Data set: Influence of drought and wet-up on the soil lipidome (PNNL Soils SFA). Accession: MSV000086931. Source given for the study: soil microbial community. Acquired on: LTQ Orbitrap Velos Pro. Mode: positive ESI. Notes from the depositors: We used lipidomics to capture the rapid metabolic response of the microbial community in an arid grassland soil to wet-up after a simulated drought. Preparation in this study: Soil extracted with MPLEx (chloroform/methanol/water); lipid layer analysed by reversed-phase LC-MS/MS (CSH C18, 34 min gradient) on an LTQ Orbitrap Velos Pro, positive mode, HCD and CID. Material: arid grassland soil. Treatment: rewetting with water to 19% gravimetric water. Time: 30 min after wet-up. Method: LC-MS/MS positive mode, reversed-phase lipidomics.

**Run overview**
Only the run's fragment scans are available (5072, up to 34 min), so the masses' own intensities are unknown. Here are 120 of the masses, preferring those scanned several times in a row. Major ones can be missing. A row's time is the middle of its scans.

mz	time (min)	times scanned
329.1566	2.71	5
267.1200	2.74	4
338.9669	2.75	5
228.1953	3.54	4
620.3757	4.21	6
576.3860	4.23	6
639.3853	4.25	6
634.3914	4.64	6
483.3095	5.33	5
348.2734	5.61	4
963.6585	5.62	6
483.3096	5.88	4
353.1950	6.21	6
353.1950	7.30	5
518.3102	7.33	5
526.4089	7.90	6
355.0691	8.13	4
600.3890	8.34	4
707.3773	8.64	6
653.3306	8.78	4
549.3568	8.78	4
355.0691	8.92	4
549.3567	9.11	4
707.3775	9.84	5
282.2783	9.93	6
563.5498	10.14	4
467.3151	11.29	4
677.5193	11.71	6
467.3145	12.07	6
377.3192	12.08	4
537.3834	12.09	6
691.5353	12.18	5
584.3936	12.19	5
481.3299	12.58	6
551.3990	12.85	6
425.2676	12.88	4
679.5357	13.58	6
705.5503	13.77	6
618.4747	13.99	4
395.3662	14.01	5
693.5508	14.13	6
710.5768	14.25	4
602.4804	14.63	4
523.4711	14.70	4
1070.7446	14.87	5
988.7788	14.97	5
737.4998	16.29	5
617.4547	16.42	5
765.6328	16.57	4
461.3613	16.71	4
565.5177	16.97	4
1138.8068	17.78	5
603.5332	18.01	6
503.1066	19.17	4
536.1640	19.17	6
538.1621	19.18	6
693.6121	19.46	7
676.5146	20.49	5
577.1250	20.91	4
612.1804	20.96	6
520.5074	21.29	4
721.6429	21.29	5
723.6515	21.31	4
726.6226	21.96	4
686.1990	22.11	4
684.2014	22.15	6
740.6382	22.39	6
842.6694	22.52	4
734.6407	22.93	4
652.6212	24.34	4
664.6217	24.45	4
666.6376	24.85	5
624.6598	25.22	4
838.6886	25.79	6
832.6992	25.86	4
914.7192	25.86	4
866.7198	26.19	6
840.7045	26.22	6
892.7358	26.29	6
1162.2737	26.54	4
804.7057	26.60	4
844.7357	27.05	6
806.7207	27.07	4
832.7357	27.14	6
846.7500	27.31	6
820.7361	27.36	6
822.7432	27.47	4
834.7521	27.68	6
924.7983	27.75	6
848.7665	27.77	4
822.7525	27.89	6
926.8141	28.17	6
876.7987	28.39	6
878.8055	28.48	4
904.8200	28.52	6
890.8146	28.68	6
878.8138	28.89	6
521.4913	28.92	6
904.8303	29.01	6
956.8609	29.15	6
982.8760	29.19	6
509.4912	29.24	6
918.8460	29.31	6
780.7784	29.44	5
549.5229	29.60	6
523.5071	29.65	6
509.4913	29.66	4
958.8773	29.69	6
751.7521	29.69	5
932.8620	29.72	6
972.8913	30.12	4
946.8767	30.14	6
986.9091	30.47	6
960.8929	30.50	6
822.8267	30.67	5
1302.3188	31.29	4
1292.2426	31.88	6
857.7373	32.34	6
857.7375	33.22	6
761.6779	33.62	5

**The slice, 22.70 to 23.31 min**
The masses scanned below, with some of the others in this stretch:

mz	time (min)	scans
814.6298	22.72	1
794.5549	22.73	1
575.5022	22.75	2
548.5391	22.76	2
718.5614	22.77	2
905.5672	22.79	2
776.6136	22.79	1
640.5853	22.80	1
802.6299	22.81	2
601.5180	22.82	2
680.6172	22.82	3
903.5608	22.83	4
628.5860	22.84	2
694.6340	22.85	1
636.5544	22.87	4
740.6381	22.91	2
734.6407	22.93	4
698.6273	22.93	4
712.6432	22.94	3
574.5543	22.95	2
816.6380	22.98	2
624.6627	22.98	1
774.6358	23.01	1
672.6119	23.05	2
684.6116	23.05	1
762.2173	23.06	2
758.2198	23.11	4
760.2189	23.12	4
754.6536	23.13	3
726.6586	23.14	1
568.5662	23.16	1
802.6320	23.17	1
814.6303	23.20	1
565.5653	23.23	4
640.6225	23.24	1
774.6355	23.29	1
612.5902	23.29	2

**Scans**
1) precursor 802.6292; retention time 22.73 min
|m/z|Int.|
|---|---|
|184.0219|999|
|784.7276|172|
Best ion formula, uncertain: C45H89NO8P+. This scan alone may not settle the call.

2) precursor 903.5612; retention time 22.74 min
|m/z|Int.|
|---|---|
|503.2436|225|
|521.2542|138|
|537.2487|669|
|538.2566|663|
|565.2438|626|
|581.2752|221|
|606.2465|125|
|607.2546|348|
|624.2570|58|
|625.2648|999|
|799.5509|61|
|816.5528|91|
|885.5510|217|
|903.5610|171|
Tentatively C=Cc1c(C)c2cc3nc(c4c5nc(cc6[nH]c(cc1[nH]2)c(C)c6CC)C(C)=C5C(=O)OC4(O)C(=O)OC)C(CCC(=O)OCC=C(C)CCCC(C)CCCC(C)CCCC(C)C)C3C or a related isomer (C55H74N4O7, [M+H]+).
Peak formulas, by exact mass: 537.2487 C32H33N4O4+; 538.2566 C34H36NO5+; 565.2438 C33H33N4O5+; 581.2752 C34H37N4O5+; 606.2465 C37H36NO7+; 607.2546 C35H35N4O6+; 625.2648 C35H37N4O7+; 885.5510 C55H73N4O6+; 903.5610 C55H75N4O7+ (precursor)

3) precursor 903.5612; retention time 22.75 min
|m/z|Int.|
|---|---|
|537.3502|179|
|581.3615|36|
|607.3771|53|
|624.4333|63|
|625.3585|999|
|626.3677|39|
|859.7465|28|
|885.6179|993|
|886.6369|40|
Tentatively C=Cc1c(C)c2cc3nc(c4c5nc(cc6[nH]c(cc1[nH]2)c(C)c6CC)C(C)=C5C(=O)OC4(O)C(=O)OC)C(CCC(=O)OCC=C(C)CCCC(C)CCCC(C)CCCC(C)C)C3C or a related isomer (C55H74N4O7, [M+H]+). This scan alone may not settle the call.
Peak formulas, by exact mass: 624.4333 C37H58N3O5+; 625.3585 C34H49N4O7+

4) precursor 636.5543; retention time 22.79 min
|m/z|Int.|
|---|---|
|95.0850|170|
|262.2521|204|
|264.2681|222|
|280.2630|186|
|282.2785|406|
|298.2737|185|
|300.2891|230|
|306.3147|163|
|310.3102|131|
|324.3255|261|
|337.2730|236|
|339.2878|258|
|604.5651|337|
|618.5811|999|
Ion formula C39H74NO5+; adduct and structure open. Likely class: Glycerolipids.
Peak formulas, by exact mass: 95.0850 C7H11+; 262.2521 C18H32N+; 264.2681 C18H34N+; 280.2630 C18H34NO+; 282.2785 C18H36NO+; 298.2737 C18H36NO2+; 300.2891 C18H38NO2+; 306.3147 C21H40N+; 310.3102 C20H40NO+; 324.3255 C21H42NO+; 337.2730 C21H37O3+; 339.2878 C21H39O3+

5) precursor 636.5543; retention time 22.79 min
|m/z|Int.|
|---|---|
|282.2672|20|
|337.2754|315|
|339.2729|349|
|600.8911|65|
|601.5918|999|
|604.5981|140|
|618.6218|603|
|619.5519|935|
Best ion formula, uncertain: C39H74NO5+. Much of the strong signal is not assigned to this ion.

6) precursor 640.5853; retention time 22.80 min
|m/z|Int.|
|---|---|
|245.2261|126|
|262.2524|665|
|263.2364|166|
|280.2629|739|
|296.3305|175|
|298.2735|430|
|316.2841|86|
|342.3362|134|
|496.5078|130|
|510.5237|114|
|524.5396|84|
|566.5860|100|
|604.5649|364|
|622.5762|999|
A weak lead: Cer 39:1;O4, C39H77NO5, [M+H]+.
Peak formulas, by exact mass: 245.2261 C18H29+; 262.2524 C18H32N+; 263.2364 C18H31O+; 280.2629 C18H34NO+; 296.3305 C20H42N+; 298.2735 C18H36NO2+; 316.2841 C18H38NO3+; 342.3362 C21H44NO2+; 496.5078 C32H66NO2+; 510.5237 C33H68NO2+; 524.5396 C34H70NO2+; 566.5860 C37H76NO2+; 604.5649 C39H74NO3+; 622.5762 C39H76NO4+

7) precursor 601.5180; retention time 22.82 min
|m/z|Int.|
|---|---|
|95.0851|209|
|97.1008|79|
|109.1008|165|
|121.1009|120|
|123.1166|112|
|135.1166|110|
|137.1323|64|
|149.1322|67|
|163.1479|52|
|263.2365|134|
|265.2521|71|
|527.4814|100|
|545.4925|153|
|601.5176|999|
Ion C39H69O4+, likely [M+H-H2O]+ of C39H70O5; structure open.
Peak formulas, by exact mass: 95.0851 C7H11+; 97.1008 C7H13+; 109.1008 C8H13+; 121.1009 C9H13+; 123.1166 C9H15+; 135.1166 C10H15+; 137.1323 C10H17+; 149.1322 C11H17+; 163.1479 C12H19+; 263.2365 C18H31O+; 265.2521 C18H33O+; 527.4814 C36H63O2+; 545.4925 C36H65O3+; 601.5176 C39H69O4+ (precursor)

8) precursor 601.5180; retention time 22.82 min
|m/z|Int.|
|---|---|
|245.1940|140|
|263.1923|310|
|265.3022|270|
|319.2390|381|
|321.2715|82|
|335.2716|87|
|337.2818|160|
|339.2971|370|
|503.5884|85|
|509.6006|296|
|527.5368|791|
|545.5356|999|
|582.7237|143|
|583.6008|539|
Best ion formula, uncertain: C39H69O4+. Much of the strong signal is not assigned to this ion.

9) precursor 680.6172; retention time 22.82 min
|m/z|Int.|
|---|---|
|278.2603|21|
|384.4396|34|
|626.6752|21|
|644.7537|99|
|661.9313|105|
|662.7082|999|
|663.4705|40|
Ion formula C42H82NO5+; adduct and structure open. This scan alone may not settle the call. Much of the strong signal is not assigned to this ion.

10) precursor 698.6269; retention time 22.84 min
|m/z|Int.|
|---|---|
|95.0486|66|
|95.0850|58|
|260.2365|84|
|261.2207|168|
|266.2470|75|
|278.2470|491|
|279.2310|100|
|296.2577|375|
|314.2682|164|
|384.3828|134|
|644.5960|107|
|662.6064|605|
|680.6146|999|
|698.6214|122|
Ion C42H84NO6+, likely [M+H]+ of C42H83NO6; structure open.
Peak formulas, by exact mass: 95.0486 C6H7O+; 95.0850 C7H11+; 260.2365 C18H30N+; 261.2207 C18H29O+; 266.2470 C17H32NO+; 278.2470 C18H32NO+; 279.2310 C18H31O2+; 296.2577 C18H34NO2+; 314.2682 C18H36NO3+; 384.3828 C24H50NO2+; 644.5960 C42H78NO3+; 662.6064 C42H80NO4+; 680.6146 C42H82NO5+; 698.6214 C42H84NO6+ (precursor)

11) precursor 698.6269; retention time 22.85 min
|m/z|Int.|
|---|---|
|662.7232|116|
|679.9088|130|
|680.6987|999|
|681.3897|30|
Best ion formula, uncertain: C42H84NO6+. This ion alone may not settle the call. Much of the strong signal is not assigned to this ion.

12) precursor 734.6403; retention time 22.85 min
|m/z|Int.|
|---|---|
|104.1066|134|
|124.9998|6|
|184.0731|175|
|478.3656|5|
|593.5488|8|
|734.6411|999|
A weak lead: PC O-34:0, C42H88NO6P, [M+H]+.
Peak formulas, by exact mass: 104.1066 C5H14NO+; 184.0731 C5H15NO4P+; 734.6411 C42H89NO6P+ (precursor)

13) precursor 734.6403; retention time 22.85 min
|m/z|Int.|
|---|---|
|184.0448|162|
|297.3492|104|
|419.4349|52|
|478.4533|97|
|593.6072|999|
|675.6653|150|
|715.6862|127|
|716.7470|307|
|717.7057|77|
A weak lead: PC O-34:0, C42H88NO6P, [M+H]+. This scan alone may not settle the call.

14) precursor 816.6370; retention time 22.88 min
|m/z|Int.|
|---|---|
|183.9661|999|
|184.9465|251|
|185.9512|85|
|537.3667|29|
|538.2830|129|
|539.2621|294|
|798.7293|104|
Best ion formula, uncertain: C46H89NO8P+. What was isolated is the M+2 isotope of that ion.

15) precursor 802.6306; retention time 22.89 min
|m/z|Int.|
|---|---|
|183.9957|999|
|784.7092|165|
Best ion formula, uncertain: C45H89NO8P+.

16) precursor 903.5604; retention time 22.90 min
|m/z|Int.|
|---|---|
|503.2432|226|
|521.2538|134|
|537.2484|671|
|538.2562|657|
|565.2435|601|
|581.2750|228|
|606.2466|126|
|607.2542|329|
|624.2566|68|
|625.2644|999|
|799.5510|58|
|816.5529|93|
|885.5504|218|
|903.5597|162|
Tentatively C=Cc1c(C)c2cc3nc(c4c5nc(cc6[nH]c(cc1[nH]2)c(C)c6CC)C(C)=C5C(=O)OC4(O)C(=O)OC)C(CCC(=O)OCC=C(C)CCCC(C)CCCC(C)CCCC(C)C)C3C or a related isomer (C55H74N4O7, [M+H]+).
Peak formulas, by exact mass: 537.2484 C32H33N4O4+; 538.2562 C34H36NO5+; 565.2435 C33H33N4O5+; 581.2750 C34H37N4O5+; 606.2466 C37H36NO7+; 607.2542 C35H35N4O6+; 625.2644 C35H37N4O7+; 885.5504 C55H73N4O6+; 903.5597 C55H75N4O7+ (precursor)

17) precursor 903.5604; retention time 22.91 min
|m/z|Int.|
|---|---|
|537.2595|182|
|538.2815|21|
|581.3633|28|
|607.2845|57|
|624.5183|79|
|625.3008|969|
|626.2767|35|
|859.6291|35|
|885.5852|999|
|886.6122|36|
Best ion formula, uncertain: C55H75N4O7+. This scan alone may not settle the call.
Peak formulas, by exact mass: 537.2595 C30H37N2O7+; 625.3008 C36H41N4O6+

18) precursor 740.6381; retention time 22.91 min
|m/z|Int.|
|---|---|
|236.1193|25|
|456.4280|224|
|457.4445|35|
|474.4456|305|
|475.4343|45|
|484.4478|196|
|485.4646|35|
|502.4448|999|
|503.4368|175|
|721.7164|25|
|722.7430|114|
Ion C44H86NO7+, likely [M+H]+ of C44H85NO7; structure open. Likely class: Glycerolipids. This scan alone may not settle the call.
Peak formulas, by exact mass: 475.4343 C28H59O5+; 502.4448 C29H60NO5+

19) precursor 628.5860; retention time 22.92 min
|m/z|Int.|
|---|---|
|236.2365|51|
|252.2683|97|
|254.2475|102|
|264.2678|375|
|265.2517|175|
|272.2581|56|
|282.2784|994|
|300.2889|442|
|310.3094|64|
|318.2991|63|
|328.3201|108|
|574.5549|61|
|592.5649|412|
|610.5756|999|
Ion C38H78NO5+, likely [M+H]+ of C38H77NO5; structure open.
Peak formulas, by exact mass: 236.2365 C16H30N+; 252.2683 C17H34N+; 254.2475 C16H32NO+; 264.2678 C18H34N+; 265.2517 C18H33O+; 272.2581 C16H34NO2+; 282.2784 C18H36NO+; 300.2889 C18H38NO2+; 310.3094 C20H40NO+; 318.2991 C18H40NO3+; 328.3201 C20H42NO2+; 574.5549 C38H72NO2+; 592.5649 C38H74NO3+; 610.5756 C38H76NO4+

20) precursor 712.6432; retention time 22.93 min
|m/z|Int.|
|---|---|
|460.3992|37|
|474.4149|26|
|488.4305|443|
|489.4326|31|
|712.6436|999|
Best ion formula, uncertain: C43H86NO6+.
Peak formulas, by exact mass: 460.3992 C26H54NO5+; 474.4149 C27H56NO5+; 488.4305 C28H58NO5+; 712.6436 C43H86NO6+ (precursor)

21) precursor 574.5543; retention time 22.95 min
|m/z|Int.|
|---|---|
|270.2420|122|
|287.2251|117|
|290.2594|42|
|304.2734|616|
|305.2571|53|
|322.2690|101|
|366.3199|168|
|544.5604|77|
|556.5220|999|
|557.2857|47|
A weak lead: Cer 38:2;O2, C38H73NO3, [M+H-H2O]+. This scan alone may not settle the call.
Peak formulas, by exact mass: 270.2420 C16H32NO2+; 556.5220 C38H68O2+•

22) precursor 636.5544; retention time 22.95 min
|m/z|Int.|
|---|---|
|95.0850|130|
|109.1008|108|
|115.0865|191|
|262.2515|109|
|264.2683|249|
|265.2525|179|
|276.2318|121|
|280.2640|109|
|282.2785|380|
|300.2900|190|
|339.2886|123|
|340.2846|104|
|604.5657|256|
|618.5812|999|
Appears at about the same time as scan 7, and the two masses fit one molecule, C39H70O5, as [M+H-H2O]+ there and [M+NH4]+ here. So this ion is probably C39H74NO5+.
Peak formulas, by exact mass: 95.0850 C7H11+; 109.1008 C8H13+; 262.2515 C18H32N+; 264.2683 C18H34N+; 265.2525 C18H33O+; 276.2318 C18H30NO+; 280.2640 C18H34NO+; 282.2785 C18H36NO+; 300.2900 C18H38NO2+; 339.2886 C21H39O3+; 340.2846 C20H38NO3+

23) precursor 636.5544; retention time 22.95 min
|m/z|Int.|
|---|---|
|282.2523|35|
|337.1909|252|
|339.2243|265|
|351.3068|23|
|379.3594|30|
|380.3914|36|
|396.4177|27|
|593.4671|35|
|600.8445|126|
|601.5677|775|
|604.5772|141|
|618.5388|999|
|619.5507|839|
Elutes with scan 7, and together they fit one molecule, C39H70O5, as [M+H-H2O]+ there and [M+NH4]+ here. The ion is then C39H74NO5+.

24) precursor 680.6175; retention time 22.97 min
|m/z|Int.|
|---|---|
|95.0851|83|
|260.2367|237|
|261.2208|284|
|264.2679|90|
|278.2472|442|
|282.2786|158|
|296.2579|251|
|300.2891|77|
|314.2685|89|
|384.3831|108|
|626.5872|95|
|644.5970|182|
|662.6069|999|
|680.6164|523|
Ion formula C42H82NO5+; adduct and structure open.
Peak formulas, by exact mass: 95.0851 C7H11+; 260.2367 C18H30N+; 261.2208 C18H29O+; 264.2679 C18H34N+; 278.2472 C18H32NO+; 282.2786 C18H36NO+; 296.2579 C18H34NO2+; 300.2891 C18H38NO2+; 314.2685 C18H36NO3+; 384.3831 C24H50NO2+; 626.5872 C42H76NO2+; 644.5970 C42H78NO3+; 662.6069 C42H80NO4+; 680.6164 C42H82NO5+ (precursor)

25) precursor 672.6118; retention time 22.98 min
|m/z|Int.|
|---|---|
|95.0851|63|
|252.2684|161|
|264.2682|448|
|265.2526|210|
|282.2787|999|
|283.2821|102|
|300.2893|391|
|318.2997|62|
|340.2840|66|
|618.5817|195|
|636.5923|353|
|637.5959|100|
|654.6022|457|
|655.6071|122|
A weak lead: Cer 40:0;O5, C40H81NO6, [M+H]+.
Peak formulas, by exact mass: 95.0851 C7H11+; 252.2684 C17H34N+; 264.2682 C18H34N+; 265.2526 C18H33O+; 282.2787 C18H36NO+; 300.2893 C18H38NO2+; 318.2997 C18H40NO3+; 340.2840 C20H38NO3+; 618.5817 C40H76NO3+; 636.5923 C40H78NO4+; 654.6022 C40H80NO5+

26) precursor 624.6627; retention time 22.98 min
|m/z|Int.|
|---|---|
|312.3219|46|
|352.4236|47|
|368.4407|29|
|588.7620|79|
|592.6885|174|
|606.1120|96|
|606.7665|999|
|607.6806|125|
Likely inorganic or metal-containing ion.

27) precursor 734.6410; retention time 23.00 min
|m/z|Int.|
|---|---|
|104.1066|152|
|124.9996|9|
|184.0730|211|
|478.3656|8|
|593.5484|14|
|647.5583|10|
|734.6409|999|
A weak lead: PC O-34:0, C42H88NO6P, [M+H]+.
Peak formulas, by exact mass: 104.1066 C5H14NO+; 124.9996 C2H6O4P+; 184.0730 C5H15NO4P+; 478.3656 C25H53NO5P+; 734.6409 C42H89NO6P+ (precursor)

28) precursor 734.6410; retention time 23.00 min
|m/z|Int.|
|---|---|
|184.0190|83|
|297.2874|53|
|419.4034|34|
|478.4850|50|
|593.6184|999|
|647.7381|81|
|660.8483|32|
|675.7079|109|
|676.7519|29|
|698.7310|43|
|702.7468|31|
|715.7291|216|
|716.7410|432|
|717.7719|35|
Best ion formula, uncertain: C42H89NO6P+. This scan alone may not settle the call.

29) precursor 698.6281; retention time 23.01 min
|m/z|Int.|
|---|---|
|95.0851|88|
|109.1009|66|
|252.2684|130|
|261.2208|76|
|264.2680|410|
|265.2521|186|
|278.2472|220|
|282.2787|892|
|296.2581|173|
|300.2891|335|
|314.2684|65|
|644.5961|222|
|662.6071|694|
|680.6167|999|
Ion C42H84NO6+, likely [M+H]+ of C42H83NO6; structure open.
Peak formulas, by exact mass: 95.0851 C7H11+; 109.1009 C8H13+; 252.2684 C17H34N+; 261.2208 C18H29O+; 264.2680 C18H34N+; 265.2521 C18H33O+; 278.2472 C18H32NO+; 282.2787 C18H36NO+; 296.2581 C18H34NO2+; 300.2891 C18H38NO2+; 314.2684 C18H36NO3+; 644.5961 C42H78NO3+; 662.6071 C42H80NO4+; 680.6167 C42H82NO5+

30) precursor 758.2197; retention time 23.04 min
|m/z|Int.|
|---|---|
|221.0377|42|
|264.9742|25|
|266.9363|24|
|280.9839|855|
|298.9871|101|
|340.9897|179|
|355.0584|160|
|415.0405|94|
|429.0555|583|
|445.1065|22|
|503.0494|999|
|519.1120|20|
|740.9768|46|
Likely siloxane background ion. This scan alone may not settle the call.

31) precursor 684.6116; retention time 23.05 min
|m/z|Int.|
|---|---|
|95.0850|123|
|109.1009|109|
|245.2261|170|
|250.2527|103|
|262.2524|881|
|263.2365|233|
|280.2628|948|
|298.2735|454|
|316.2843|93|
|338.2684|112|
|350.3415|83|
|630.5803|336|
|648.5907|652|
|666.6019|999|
A weak lead: Cer 41:1;O5, C41H81NO6, [M+H]+.
Peak formulas, by exact mass: 95.0850 C7H11+; 109.1009 C8H13+; 245.2261 C18H29+; 250.2527 C17H32N+; 262.2524 C18H32N+; 263.2365 C18H31O+; 280.2628 C18H34NO+; 298.2735 C18H36NO2+; 316.2843 C18H38NO3+; 338.2684 C20H36NO3+; 350.3415 C23H44NO+; 630.5803 C41H76NO3+; 648.5907 C41H78NO4+; 666.6019 C41H80NO5+

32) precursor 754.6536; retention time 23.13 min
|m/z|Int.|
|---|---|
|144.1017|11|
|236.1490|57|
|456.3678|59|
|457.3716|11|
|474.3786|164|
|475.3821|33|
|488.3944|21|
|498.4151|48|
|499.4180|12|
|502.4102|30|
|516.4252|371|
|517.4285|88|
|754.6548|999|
DGTS 35:0, C45H87NO7, [M+H]+; DGTS or DGTA betaine lipid by its class-specific fragments. Only the total of carbons and double bonds is known.
Peak formulas, by exact mass: 236.1490 C10H22NO5+; 456.3678 C26H50NO5+; 474.3786 C26H52NO6+; 488.3944 C27H54NO6+; 498.4151 C29H56NO5+; 502.4102 C28H56NO6+; 516.4252 C29H58NO6+; 754.6548 C45H88NO7+ (precursor)

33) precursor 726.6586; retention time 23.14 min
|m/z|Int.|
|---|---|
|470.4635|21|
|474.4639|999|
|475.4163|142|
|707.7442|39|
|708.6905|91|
Ion formula C44H88NO6+; adduct and structure open. This scan alone may not settle the call.

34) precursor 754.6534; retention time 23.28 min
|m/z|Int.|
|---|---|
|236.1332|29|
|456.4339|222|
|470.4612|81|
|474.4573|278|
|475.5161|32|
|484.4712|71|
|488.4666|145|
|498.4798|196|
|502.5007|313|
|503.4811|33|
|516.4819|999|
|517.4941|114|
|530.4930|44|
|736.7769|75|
Ion formula C45H88NO7+; adduct and structure open. This scan alone may not settle the call.

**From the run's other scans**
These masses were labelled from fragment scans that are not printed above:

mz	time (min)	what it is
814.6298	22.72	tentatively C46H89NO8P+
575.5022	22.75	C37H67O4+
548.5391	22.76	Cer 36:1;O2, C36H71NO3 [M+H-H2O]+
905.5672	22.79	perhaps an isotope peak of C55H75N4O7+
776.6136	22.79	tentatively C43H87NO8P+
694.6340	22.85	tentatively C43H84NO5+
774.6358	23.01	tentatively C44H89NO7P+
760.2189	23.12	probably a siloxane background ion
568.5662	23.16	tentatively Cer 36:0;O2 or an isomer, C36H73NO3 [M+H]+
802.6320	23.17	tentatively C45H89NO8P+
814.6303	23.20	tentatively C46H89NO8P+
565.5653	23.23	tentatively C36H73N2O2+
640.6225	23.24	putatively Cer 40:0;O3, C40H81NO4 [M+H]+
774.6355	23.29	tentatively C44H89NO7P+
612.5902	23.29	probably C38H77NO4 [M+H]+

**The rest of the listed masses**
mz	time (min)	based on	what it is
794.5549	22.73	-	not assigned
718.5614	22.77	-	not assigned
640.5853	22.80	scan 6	tentatively Cer 39:1;O4, C39H77NO5 [M+H]+
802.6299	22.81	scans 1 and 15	tentatively C45H89NO8P+
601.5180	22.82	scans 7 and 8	probably C39H70O5 [M+H-H2O]+
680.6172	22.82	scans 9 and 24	probably C42H82NO5+ (the spectrum may be mixed)
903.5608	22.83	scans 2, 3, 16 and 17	tentatively C=Cc1c(C)c2cc3nc(c4c5nc(cc6[nH]c(cc1[nH]2)c(C)c6CC)C(C)=C5C(=O)OC4(O)C(=O)OC)C(CCC(=O)OCC=C(C)CCCC(C)CCCC(C)CCCC(C)C)C3C or an isomer, C55H74N4O7 [M+H]+
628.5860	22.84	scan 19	probably C38H77NO5 [M+H]+
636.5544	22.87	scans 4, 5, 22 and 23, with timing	probably [M+NH4]+ of the molecule that gives 601.5180 (C39H70O5)
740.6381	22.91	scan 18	probably C44H85NO7 [M+H]+
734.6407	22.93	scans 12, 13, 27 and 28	tentatively PC O-34:0, C42H88NO6P [M+H]+
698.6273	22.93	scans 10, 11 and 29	probably C42H83NO6 [M+H]+
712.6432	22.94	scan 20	tentatively C43H86NO6+
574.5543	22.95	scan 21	tentatively Cer 38:2;O2, C38H73NO3 [M+H-H2O]+
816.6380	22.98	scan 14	perhaps an isotope peak of C46H89NO8P+
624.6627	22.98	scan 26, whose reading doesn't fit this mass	not assigned
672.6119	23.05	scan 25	tentatively Cer 40:0;O5, C40H81NO6 [M+H]+
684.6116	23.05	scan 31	tentatively Cer 41:1;O5, C41H81NO6 [M+H]+
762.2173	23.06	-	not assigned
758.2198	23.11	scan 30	probably a siloxane background ion
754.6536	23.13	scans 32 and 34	DGTS 35:0, C45H87NO7 [M+H]+
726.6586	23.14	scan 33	probably C44H88NO6+

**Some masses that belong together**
- At 22.82 min, 2 masses probably come from one molecule, C39H70O5: 601.5180 [M+H-H2O]+ and 636.5544 [M+NH4]+.